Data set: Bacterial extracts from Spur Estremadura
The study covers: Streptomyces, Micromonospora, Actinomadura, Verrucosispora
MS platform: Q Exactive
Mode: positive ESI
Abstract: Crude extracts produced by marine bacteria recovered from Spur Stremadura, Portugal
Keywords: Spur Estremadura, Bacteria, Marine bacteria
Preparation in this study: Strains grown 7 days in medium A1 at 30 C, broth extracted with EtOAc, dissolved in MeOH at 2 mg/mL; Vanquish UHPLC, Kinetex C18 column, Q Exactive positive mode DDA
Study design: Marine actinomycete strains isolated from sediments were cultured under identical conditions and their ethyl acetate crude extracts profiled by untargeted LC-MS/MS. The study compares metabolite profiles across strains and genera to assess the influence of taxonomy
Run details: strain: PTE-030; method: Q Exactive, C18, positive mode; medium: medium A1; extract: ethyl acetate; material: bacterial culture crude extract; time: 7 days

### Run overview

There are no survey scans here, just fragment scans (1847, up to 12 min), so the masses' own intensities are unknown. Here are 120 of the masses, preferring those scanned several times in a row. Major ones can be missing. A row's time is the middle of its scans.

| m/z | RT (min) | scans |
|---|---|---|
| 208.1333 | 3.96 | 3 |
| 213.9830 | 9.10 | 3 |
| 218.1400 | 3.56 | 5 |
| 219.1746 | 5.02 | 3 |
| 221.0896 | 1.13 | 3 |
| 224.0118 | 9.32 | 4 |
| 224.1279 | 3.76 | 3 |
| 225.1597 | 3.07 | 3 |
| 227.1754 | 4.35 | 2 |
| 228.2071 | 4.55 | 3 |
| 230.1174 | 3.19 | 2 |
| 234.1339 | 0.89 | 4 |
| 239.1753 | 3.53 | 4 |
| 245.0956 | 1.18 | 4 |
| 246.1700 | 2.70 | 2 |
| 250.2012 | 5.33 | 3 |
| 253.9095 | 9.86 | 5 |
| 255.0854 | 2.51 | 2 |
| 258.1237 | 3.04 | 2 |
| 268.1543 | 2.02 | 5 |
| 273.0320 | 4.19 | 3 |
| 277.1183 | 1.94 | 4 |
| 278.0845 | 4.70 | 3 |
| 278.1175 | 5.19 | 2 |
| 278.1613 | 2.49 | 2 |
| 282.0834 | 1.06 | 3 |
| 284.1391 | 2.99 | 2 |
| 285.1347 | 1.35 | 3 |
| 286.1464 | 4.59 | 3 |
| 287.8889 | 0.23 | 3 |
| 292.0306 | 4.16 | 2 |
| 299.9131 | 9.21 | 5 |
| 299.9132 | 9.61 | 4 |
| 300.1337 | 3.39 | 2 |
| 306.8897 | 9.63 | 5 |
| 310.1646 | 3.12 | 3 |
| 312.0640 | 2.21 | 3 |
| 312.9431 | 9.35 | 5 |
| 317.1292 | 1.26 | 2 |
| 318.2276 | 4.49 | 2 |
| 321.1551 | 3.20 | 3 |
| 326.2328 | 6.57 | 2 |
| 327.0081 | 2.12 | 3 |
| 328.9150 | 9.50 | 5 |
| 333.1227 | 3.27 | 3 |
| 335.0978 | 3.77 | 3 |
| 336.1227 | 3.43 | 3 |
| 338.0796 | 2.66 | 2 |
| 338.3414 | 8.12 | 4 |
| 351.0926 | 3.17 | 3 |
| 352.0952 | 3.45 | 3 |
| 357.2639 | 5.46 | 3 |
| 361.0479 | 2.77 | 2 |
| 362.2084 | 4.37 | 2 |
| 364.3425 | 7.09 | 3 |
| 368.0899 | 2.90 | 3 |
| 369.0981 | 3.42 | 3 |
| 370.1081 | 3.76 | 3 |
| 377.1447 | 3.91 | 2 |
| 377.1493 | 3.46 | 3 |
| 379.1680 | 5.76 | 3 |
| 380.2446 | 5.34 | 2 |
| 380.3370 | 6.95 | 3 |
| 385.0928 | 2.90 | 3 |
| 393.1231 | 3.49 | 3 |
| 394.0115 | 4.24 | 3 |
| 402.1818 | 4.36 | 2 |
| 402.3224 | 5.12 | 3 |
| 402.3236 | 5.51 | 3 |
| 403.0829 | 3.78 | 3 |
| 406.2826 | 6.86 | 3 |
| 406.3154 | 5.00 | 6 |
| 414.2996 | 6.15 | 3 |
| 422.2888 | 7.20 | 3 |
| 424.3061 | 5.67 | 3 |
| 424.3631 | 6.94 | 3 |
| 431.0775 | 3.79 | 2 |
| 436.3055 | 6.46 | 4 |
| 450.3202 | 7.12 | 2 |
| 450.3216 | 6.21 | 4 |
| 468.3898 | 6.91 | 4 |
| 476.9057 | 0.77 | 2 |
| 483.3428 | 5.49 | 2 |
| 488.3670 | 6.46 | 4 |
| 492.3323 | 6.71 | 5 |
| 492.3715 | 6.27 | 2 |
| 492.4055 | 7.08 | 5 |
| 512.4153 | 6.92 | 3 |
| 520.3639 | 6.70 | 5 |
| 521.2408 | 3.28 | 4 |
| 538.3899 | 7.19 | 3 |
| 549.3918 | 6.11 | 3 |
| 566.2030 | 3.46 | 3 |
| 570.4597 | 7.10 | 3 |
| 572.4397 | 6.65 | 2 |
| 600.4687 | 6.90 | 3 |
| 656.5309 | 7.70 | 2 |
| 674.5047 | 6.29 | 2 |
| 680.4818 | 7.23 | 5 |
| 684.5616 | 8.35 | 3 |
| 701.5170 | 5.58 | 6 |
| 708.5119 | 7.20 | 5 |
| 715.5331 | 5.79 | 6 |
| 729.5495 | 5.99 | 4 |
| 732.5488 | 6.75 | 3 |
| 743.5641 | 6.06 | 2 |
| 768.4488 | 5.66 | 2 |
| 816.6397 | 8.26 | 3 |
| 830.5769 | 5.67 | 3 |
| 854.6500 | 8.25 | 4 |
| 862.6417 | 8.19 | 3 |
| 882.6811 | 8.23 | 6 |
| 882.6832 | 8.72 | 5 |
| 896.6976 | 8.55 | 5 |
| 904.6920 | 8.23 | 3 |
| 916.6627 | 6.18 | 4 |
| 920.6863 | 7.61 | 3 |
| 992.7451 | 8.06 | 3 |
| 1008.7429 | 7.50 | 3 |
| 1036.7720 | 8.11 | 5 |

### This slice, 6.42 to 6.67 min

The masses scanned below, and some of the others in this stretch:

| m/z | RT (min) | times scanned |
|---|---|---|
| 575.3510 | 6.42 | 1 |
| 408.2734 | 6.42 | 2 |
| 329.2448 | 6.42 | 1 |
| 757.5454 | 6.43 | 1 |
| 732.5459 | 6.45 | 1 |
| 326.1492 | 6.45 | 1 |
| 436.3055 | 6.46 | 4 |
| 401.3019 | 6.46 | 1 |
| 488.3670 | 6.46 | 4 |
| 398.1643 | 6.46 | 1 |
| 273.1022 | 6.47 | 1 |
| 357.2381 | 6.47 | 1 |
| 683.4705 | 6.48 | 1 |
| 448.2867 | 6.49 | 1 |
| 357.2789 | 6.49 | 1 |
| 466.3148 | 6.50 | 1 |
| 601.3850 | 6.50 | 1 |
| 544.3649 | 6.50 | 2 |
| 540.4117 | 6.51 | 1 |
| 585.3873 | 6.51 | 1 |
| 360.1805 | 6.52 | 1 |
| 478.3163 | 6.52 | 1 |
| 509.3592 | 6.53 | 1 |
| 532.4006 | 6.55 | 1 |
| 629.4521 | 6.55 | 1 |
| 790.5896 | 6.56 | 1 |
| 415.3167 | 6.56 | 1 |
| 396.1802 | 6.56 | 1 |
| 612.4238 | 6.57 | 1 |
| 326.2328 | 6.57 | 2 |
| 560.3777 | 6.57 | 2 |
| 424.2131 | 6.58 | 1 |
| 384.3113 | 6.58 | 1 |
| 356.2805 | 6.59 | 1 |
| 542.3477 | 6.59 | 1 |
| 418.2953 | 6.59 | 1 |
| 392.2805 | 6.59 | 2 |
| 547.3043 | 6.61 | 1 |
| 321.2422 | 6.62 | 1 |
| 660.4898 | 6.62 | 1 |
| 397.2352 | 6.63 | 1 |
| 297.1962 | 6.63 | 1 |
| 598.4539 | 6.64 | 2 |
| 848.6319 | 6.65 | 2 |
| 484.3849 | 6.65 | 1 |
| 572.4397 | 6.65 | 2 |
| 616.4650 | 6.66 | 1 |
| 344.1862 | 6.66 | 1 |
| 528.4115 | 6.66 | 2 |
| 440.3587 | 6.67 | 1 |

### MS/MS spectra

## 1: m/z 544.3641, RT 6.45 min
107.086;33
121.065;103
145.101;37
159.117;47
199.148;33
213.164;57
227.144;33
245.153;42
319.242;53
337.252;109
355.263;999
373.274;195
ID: Best ion formula, uncertain: C32H50NO6+.
Peak assignments: 373.274 = C24H37O3+ | 355.263 = C24H35O2+ | 337.252 = C24H33O+ | 319.242 = C24H31+ | 245.153 = C16H21O2+ | 213.164 = C16H21+ | 159.117 = C12H15+ | 121.065 = C8H9O+

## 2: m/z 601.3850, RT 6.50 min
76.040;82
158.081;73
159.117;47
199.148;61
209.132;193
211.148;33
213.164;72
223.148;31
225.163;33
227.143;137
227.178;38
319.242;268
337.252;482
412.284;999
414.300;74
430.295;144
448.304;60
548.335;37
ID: Best ion formula, uncertain: C34H53N2O7+. Class: Steroids and steroid derivatives.
Peak assignments: 448.304 = C26H42NO5+ | 430.295 = C26H40NO4+ | 414.300 = C26H40NO3+ | 412.284 = C26H38NO3+ | 337.252 = C24H33O+ | 319.242 = C24H31+ | 227.143 = C16H19O+ | 213.164 = C16H21+ | 209.132 = C16H17+ | 199.148 = C15H19+ | 159.117 = C12H15+ | 158.081 = C7H12NO3+ | 76.040 = C2H6NO2+

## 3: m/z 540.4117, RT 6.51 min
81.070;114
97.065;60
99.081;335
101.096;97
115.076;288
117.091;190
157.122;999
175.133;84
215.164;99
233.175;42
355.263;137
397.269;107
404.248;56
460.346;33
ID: Ion C27H58NO9+, likely [M+NH4]+ of C27H54O9; structure open. Class: Organooxygen compounds.
Possible structures for C27H54O9 [M+NH4]+ (probability): C=CCOCC(C)OCC(C)OCC(C)OCC(C)OCC(C)OCC(C)OCC(C)OCC(C)O (in silico) (0.20) | not listed (0.80)
Peak assignments: 233.175 = C12H25O4+ | 215.164 = C12H23O3+ | 175.133 = C9H19O3+ | 157.122 = C9H17O2+ | 117.091 = C6H13O2+ | 115.076 = C6H11O2+ | 101.096 = C6H13O+ | 99.081 = C6H11O+ | 97.065 = C6H9O+ | 81.070 = C6H9+

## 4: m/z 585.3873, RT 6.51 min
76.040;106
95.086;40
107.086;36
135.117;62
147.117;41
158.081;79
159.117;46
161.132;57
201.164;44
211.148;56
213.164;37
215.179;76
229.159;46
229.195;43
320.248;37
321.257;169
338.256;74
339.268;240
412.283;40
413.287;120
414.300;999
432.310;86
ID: Ion C34H53N2O6+, likely [M+NH4]+ of C34H49NO6; structure open. Class: Steroids and steroid derivatives.
Peak assignments: 432.310 = C26H42NO4+ | 414.300 = C26H40NO3+ | 412.283 = C26H38NO3+ | 339.268 = C24H35O+ | 321.257 = C24H33+ | 229.195 = C17H25+ | 229.159 = C16H21O+ | 215.179 = C16H23+ | 211.148 = C16H19+ | 201.164 = C15H21+ | 161.132 = C12H17+ | 159.117 = C12H15+ | 158.081 = C7H12NO3+ | 147.117 = C11H15+ | 135.117 = C10H15+ | 76.040 = C2H6NO2+

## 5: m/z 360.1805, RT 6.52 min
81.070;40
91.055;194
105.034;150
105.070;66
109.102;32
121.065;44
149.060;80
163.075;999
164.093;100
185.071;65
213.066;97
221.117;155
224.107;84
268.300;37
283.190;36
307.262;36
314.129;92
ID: Composition C20H26NO5+; not identified further.
Peak assignments: 224.107 = C15H14NO+ | 221.117 = C13H17O3+ | 163.075 = C10H11O2+ | 149.060 = C9H9O2+ | 121.065 = C8H9O+ | 105.070 = C8H9+ | 105.034 = C7H5O+ | 91.055 = C7H7+ | 81.070 = C6H9+

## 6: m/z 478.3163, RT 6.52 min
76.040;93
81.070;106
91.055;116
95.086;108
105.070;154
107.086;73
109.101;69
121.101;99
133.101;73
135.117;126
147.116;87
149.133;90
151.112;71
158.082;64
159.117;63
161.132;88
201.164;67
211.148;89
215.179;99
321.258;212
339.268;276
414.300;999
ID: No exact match. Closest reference: glycodeoxycholic acid, CC(CCC(=O)NCC(=O)O)C1CCC2C3CCC4CC(O)CCC4(C)C3CC(O)C12C ([M+H]+ 450.3214), shifted by +27.9949 (+CO). That gives C27H43NO6 ([M+H]+). The scaffold is a hypothesis.
Peak assignments: 414.300 = C26H40NO3+ | 339.268 = C24H35O+ | 321.258 = C24H33+ | 215.179 = C16H23+ | 211.148 = C16H19+ | 201.164 = C15H21+ | 161.132 = C12H17+ | 159.117 = C12H15+ | 158.082 = C7H12NO3+ | 149.133 = C11H17+ | 147.116 = C11H15+ | 135.117 = C10H15+ | 133.101 = C10H13+ | 121.101 = C9H13+ | 109.101 = C8H13+ | 107.086 = C8H11+ | 105.070 = C8H9+ | 95.086 = C7H11+ | 91.055 = C7H7+ | 81.070 = C6H9+ | 76.040 = C2H6NO2+

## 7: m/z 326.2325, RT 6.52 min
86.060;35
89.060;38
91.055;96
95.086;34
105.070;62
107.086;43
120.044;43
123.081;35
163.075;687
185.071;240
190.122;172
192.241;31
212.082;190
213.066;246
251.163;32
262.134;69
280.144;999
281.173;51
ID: Ion C18H32NO4+, likely [M+NH4]+ of C18H28O4; structure open. Much of the strong signal is not assigned to this ion.

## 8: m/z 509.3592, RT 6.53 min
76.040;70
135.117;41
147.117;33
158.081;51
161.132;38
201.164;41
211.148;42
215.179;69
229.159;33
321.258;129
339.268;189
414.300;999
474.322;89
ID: Ion C28H49N2O6+, likely [M+NH4]+ of C28H45NO6; structure open. Class: Steroids and steroid derivatives.
Possible structures for C28H45NO6 [M+NH4]+ (probability): CC(=O)OC1CCC2(C)C(CCC3C2CC(O)C2(C)C(C(C)CCC(=O)NCC(=O)O)CCC32)C1 (in silico) (0.14) | CC(=O)OC1CCC2(C)C(C1)CC(O)C1C2CCC2(C)C(C(C)CCC(=O)NCC(=O)O)CCC12 (in silico) (0.04) | not listed (0.82)
Peak assignments: 474.322 = C28H44NO5+ | 414.300 = C26H40NO3+ | 215.179 = C16H23+ | 211.148 = C16H19+ | 201.164 = C15H21+ | 158.081 = C7H12NO3+ | 135.117 = C10H15+ | 76.040 = C2H6NO2+

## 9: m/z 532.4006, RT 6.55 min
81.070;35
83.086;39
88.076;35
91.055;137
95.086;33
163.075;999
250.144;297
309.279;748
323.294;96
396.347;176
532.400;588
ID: Candidate ion formulas, none certain: C32H54NO5+, score 0.86; C29H58NO5S+, score 0.08. Assuming C32H54NO5+: fragment formulas: 396.347 C24H46NO3+, 323.294 C21H39O2+, 309.279 C20H37O2+, 250.144 C14H20NO3+, 163.075 C10H11O2+, 91.055 C7H7+. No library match.

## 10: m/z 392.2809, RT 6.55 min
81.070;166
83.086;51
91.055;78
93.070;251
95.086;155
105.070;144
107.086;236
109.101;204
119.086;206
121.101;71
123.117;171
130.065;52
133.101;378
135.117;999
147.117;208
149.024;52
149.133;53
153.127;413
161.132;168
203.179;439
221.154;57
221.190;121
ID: Ion C23H38NO4+, likely [M+NH4]+ of C23H34O4; structure open.
Peak assignments: 221.190 = C15H25O+ | 221.154 = C14H21O2+ | 203.179 = C15H23+ | 161.132 = C12H17+ | 153.127 = C10H17O+ | 149.133 = C11H17+ | 149.024 = C8H5O3+ | 147.117 = C11H15+ | 135.117 = C10H15+ | 133.101 = C10H13+ | 123.117 = C9H15+ | 121.101 = C9H13+ | 119.086 = C9H11+ | 109.101 = C8H13+ | 107.086 = C8H11+ | 105.070 = C8H9+ | 95.086 = C7H11+ | 93.070 = C7H9+ | 91.055 = C7H7+ | 83.086 = C6H11+ | 81.070 = C6H9+

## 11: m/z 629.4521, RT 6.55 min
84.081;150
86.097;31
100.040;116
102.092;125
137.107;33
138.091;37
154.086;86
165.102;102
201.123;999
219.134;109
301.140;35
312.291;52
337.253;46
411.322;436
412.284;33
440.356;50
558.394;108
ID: Ion C32H61N4O8+, likely [M+H]+ of C32H60N4O8; structure open. Class: Fatty Acyls.
Possible structures for C32H60N4O8 [M+H]+ (probability): CC(C)CCCCCCCCCCC(=O)N(O)CCCCCNC(=O)CCC(=O)N(O)CCCCCNC(=O)CCC(=O)O (0.14) | CCCCCCCCCCCCCC(=O)N(O)CCCCCNC(=O)CCC(=O)N(O)CCCCCNC(=O)CCC(=O)O (in silico) (0.05) | not listed (0.81)
Peak assignments: 411.322 = C23H43N2O4+ | 337.253 = C24H33O+ | 312.291 = C19H38NO2+ | 219.134 = C9H19N2O4+ | 201.123 = C9H17N2O3+ | 165.102 = C9H13N2O+ | 154.086 = C8H12NO2+ | 102.092 = C5H12NO+ | 100.040 = C4H6NO2+ | 84.081 = C5H10N+

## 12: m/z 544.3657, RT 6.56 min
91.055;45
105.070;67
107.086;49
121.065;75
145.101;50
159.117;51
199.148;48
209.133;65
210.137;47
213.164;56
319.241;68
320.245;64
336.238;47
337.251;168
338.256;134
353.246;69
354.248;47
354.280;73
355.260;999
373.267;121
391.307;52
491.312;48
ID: Low-mass fragments fit 159.117 C12H15+, 121.065 C8H9O+, 105.070 C8H9+. No formula scored well. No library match.

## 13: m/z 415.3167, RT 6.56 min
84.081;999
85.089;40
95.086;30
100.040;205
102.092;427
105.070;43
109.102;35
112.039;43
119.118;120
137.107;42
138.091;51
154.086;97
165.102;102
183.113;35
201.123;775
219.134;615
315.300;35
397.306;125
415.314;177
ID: Best ion formula, uncertain: C22H43N2O5+.
Peak assignments: 415.314 = precursor | 397.306 = C22H41N2O4+ | 219.134 = C9H19N2O4+ | 201.123 = C9H17N2O3+ | 165.102 = C9H13N2O+ | 154.086 = C8H12NO2+ | 138.091 = C8H12NO+ | 137.107 = C8H13N2+ | 119.118 = C5H15N2O+ | 112.039 = C5H6NO2+ | 105.070 = C8H9+ | 102.092 = C5H12NO+ | 100.040 = C4H6NO2+ | 84.081 = C5H10N+

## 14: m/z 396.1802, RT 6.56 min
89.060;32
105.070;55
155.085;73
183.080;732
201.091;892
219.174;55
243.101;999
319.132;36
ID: Best ion formula, uncertain: C23H26NO5+.
Peak assignments: 243.101 = C15H15O3+ | 201.091 = C13H13O2+ | 183.080 = C13H11O+ | 155.085 = C12H11+ | 105.070 = C8H9+

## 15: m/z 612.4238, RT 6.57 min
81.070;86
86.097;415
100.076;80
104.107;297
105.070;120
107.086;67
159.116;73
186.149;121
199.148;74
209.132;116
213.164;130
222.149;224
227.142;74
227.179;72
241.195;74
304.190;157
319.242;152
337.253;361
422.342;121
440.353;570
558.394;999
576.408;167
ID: Ion C37H58NO6+, likely [M+H]+ of C37H57NO6; structure open. Class: Steroids and steroid derivatives.
Peak assignments: 576.408 = C37H54NO4+ | 558.394 = C37H52NO3+ | 440.353 = C29H46NO2+ | 422.342 = C29H44NO+ | 337.253 = C24H33O+ | 319.242 = C24H31+ | 304.190 = C18H26NO3+ | 241.195 = C18H25+ | 227.179 = C17H23+ | 227.142 = C16H19O+ | 222.149 = C13H20NO2+ | 213.164 = C16H21+ | 209.132 = C16H17+ | 199.148 = C15H19+ | 186.149 = C10H20NO2+ | 159.116 = C12H15+ | 107.086 = C8H11+ | 105.070 = C8H9+ | 104.107 = C5H14NO+ | 100.076 = C5H10NO+ | 86.097 = C5H12N+ | 81.070 = C6H9+

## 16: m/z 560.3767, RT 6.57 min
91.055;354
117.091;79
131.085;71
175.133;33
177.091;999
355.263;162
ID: Low-mass fragments fit 131.085 C10H11+, 117.091 C6H13O2+, 91.055 C7H7+. Candidate ion formulas, none certain: C33H54NO4S+, score 0.16. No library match.

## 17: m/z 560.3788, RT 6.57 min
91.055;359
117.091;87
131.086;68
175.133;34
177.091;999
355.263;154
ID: Low-mass fragments fit 131.086 C10H11+, 117.091 C6H13O2+, 91.055 C7H7+. No formula scored well. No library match.

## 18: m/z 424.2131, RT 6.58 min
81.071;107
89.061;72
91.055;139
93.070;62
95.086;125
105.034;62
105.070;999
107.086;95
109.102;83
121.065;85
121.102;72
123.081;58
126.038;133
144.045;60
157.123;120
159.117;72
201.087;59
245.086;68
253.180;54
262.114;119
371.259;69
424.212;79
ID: Best ion formula, uncertain: C25H30NO5+. This scan alone may not settle the call.
Peak assignments: 424.212 = precursor | 253.180 = C15H25O3+ | 159.117 = C12H15+ | 157.123 = C9H17O2+ | 144.045 = C9H6NO+ | 123.081 = C8H11O+ | 121.102 = C9H13+ | 121.065 = C8H9O+ | 109.102 = C8H13+ | 107.086 = C8H11+ | 105.070 = C8H9+ | 105.034 = C7H5O+ | 95.086 = C7H11+ | 93.070 = C7H9+ | 91.055 = C7H7+ | 81.071 = C6H9+

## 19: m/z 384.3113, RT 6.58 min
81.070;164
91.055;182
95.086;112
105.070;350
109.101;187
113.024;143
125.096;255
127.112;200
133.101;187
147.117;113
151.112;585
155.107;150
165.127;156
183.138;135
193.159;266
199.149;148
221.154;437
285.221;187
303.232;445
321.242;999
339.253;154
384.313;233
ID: Best ion formula, uncertain: C22H42NO4+.
Peak assignments: 384.313 = precursor | 339.253 = C20H35O4+ | 321.242 = C20H33O3+ | 303.232 = C20H31O2+ | 285.221 = C20H29O+ | 199.149 = C15H19+ | 193.159 = C13H21O+ | 183.138 = C11H19O2+ | 165.127 = C11H17O+ | 155.107 = C9H15O2+ | 151.112 = C10H15O+ | 147.117 = C11H15+ | 133.101 = C10H13+ | 127.112 = C8H15O+ | 125.096 = C8H13O+ | 113.024 = C5H5O3+ | 109.101 = C8H13+ | 105.070 = C8H9+ | 95.086 = C7H11+ | 91.055 = C7H7+ | 81.070 = C6H9+

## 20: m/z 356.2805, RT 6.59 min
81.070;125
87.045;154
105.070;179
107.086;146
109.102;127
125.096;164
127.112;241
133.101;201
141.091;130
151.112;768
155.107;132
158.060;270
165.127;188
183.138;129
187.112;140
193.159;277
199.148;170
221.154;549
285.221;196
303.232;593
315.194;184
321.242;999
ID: Ion C20H38NO4+, likely [M+NH4]+ of C20H34O4; structure open.
Peak assignments: 321.242 = C20H33O3+ | 303.232 = C20H31O2+ | 285.221 = C20H29O+ | 193.159 = C13H21O+ | 187.112 = C13H15O+ | 183.138 = C11H19O2+ | 165.127 = C11H17O+ | 155.107 = C9H15O2+ | 151.112 = C10H15O+ | 141.091 = C8H13O2+ | 133.101 = C10H13+ | 127.112 = C8H15O+ | 125.096 = C8H13O+ | 109.102 = C8H13+ | 107.086 = C8H11+ | 105.070 = C8H9+ | 87.045 = C4H7O2+ | 81.070 = C6H9+

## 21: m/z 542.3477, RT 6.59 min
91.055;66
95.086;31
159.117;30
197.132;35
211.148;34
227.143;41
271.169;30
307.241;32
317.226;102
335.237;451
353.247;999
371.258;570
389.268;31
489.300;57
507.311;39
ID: Ion C32H48NO6+, likely [M+NH4]+ of C32H44O6; structure open. Class: Steroids and steroid derivatives.
Peak assignments: 489.300 = C32H41O4+ | 371.258 = C24H35O3+ | 353.247 = C24H33O2+ | 335.237 = C24H31O+ | 317.226 = C24H29+ | 227.143 = C16H19O+ | 91.055 = C7H7+

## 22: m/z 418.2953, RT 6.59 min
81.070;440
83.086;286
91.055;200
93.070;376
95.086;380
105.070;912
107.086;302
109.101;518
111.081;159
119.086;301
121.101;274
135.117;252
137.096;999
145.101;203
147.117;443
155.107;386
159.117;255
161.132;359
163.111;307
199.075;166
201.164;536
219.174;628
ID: Composition C25H40NO4+; not identified further.
Peak assignments: 219.174 = C15H23O+ | 201.164 = C15H21+ | 199.075 = C13H11O2+ | 163.111 = C11H15O+ | 161.132 = C12H17+ | 159.117 = C12H15+ | 155.107 = C9H15O2+ | 147.117 = C11H15+ | 145.101 = C11H13+ | 137.096 = C9H13O+ | 135.117 = C10H15+ | 121.101 = C9H13+ | 119.086 = C9H11+ | 111.081 = C7H11O+ | 109.101 = C8H13+ | 107.086 = C8H11+ | 105.070 = C8H9+ | 95.086 = C7H11+ | 93.070 = C7H9+ | 91.055 = C7H7+ | 83.086 = C6H11+ | 81.070 = C6H9+

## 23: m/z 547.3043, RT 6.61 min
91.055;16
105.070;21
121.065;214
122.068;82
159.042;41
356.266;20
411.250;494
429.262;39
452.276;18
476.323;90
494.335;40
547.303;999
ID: Appears at about the same time as scan 21, and together they fit one molecule, C32H44O6, as [M+NH4]+ there and [M+Na]+ here. The ion is then C32H44NaO6+.
Peak assignments: 547.303 = precursor | 411.250 = C24H36NaO4+ | 159.042 = C8H8NaO2+ | 121.065 = C8H9O+ | 105.070 = C8H9+

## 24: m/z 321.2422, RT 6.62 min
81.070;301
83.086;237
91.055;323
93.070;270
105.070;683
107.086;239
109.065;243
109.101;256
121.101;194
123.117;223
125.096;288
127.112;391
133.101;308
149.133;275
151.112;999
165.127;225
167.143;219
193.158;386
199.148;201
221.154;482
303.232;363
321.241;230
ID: Elutes with scan 20, and the two masses fit one molecule, C20H34O4, as [M+NH4]+ there and [M+H-H2O]+ here. The ion is then C20H33O3+.
Peak assignments: 321.241 = precursor | 303.232 = C20H31O2+ | 221.154 = C14H21O2+ | 193.158 = C13H21O+ | 167.143 = C11H19O+ | 165.127 = C11H17O+ | 151.112 = C10H15O+ | 149.133 = C11H17+ | 133.101 = C10H13+ | 127.112 = C8H15O+ | 125.096 = C8H13O+ | 123.117 = C9H15+ | 121.101 = C9H13+ | 109.101 = C8H13+ | 109.065 = C7H9O+ | 107.086 = C8H11+ | 105.070 = C8H9+ | 93.070 = C7H9+ | 91.055 = C7H7+ | 83.086 = C6H11+ | 81.070 = C6H9+

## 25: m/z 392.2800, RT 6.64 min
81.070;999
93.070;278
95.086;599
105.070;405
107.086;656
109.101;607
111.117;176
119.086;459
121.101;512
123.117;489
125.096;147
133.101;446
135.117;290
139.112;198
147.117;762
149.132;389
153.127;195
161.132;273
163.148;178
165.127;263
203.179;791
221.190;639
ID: Composition C23H38NO4+; not identified further.
Peak assignments: 221.190 = C15H25O+ | 203.179 = C15H23+ | 165.127 = C11H17O+ | 163.148 = C12H19+ | 161.132 = C12H17+ | 153.127 = C10H17O+ | 149.132 = C11H17+ | 147.117 = C11H15+ | 139.112 = C9H15O+ | 135.117 = C10H15+ | 133.101 = C10H13+ | 125.096 = C8H13O+ | 123.117 = C9H15+ | 121.101 = C9H13+ | 119.086 = C9H11+ | 111.117 = C8H15+ | 109.101 = C8H13+ | 107.086 = C8H11+ | 105.070 = C8H9+ | 95.086 = C7H11+ | 93.070 = C7H9+ | 81.070 = C6H9+

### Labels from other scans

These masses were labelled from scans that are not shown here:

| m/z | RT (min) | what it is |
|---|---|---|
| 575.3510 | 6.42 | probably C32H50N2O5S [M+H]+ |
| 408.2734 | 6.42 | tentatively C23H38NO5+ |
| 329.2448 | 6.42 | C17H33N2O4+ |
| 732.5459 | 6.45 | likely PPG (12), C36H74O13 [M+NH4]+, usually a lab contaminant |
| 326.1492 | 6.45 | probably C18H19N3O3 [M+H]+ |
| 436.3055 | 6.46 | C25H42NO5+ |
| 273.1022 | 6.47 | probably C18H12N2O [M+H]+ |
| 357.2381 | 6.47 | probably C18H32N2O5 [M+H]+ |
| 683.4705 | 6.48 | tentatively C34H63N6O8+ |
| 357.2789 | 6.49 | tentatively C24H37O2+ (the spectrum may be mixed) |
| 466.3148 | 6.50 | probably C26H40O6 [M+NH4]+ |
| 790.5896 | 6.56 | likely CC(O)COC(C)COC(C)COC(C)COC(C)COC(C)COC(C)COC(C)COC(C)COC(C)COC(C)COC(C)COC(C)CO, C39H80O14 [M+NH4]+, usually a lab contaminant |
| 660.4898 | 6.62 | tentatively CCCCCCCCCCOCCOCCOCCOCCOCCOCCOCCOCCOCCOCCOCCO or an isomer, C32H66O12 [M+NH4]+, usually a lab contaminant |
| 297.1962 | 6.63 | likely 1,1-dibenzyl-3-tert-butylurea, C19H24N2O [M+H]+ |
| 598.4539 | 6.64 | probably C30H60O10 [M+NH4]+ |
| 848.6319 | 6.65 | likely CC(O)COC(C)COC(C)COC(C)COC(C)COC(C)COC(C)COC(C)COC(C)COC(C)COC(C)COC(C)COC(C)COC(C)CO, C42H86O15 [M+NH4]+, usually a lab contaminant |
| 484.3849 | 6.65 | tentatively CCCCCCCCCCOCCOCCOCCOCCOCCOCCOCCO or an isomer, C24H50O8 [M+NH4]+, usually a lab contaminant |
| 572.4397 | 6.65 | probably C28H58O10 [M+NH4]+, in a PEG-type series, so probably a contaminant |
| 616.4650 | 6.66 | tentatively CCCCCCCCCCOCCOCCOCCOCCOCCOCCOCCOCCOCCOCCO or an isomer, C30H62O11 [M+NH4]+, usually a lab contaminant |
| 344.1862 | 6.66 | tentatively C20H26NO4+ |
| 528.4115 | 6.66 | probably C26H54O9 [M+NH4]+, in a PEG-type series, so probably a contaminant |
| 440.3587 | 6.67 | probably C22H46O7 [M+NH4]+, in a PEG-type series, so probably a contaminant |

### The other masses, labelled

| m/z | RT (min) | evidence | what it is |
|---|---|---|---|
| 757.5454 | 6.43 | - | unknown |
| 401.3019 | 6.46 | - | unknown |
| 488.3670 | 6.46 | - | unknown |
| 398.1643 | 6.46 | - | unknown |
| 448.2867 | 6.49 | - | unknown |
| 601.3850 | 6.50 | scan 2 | tentatively C34H53N2O7+ |
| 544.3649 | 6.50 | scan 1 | tentatively C32H50NO6+ |
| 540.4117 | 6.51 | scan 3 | probably C27H54O9 [M+NH4]+ |
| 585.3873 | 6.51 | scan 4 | probably C34H49NO6 [M+NH4]+ |
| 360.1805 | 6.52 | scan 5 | C20H26NO5+ |
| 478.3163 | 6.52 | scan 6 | probably C27H43NO6 [M+H]+ |
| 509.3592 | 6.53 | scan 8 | probably C28H45NO6 [M+NH4]+ |
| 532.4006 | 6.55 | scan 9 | unknown |
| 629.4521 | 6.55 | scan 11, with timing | probably C32H60N4O8 [M+H]+, though it may just be [M+NH4]+ of the molecule that gives 612.4238 (C37H57NO6) |
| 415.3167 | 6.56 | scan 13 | tentatively C22H43N2O5+ |
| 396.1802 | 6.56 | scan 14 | tentatively C23H26NO5+ |
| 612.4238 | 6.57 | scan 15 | probably C37H57NO6 [M+H]+ |
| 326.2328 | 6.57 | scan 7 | probably C18H28O4 [M+NH4]+ (the spectrum may be mixed) |
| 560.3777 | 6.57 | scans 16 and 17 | unknown |
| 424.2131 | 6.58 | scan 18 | tentatively C25H30NO5+ |
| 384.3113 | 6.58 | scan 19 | tentatively C22H42NO4+ |
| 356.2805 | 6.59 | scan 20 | probably C20H34O4 [M+NH4]+ |
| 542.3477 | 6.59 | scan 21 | probably C32H44O6 [M+NH4]+ |
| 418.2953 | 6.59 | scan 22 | C25H40NO4+ |
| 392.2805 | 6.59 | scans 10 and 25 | probably C23H34O4 [M+NH4]+ |
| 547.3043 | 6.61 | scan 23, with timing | probably [M+Na]+ of the molecule that gives 542.3477 (C32H44O6) |
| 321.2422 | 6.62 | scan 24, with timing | probably [M+H-H2O]+ of the molecule that gives 356.2805 (C20H34O4) |
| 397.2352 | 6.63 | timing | probably [M+Na]+ of the molecule that gives 392.2805 (C23H34O4) |

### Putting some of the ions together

- At 6.59 min, 2 masses probably come from one molecule, C20H34O4: 356.2805 [M+NH4]+ and 321.2422 [M+H-H2O]+.
- At 6.59 min, 2 masses probably come from one molecule, C32H44O6: 542.3477 [M+NH4]+ and 547.3043 [M+Na]+.
- At 6.59 min, 2 masses probably come from one molecule, C23H34O4: 392.2805 [M+NH4]+ and 397.2352 [M+Na]+.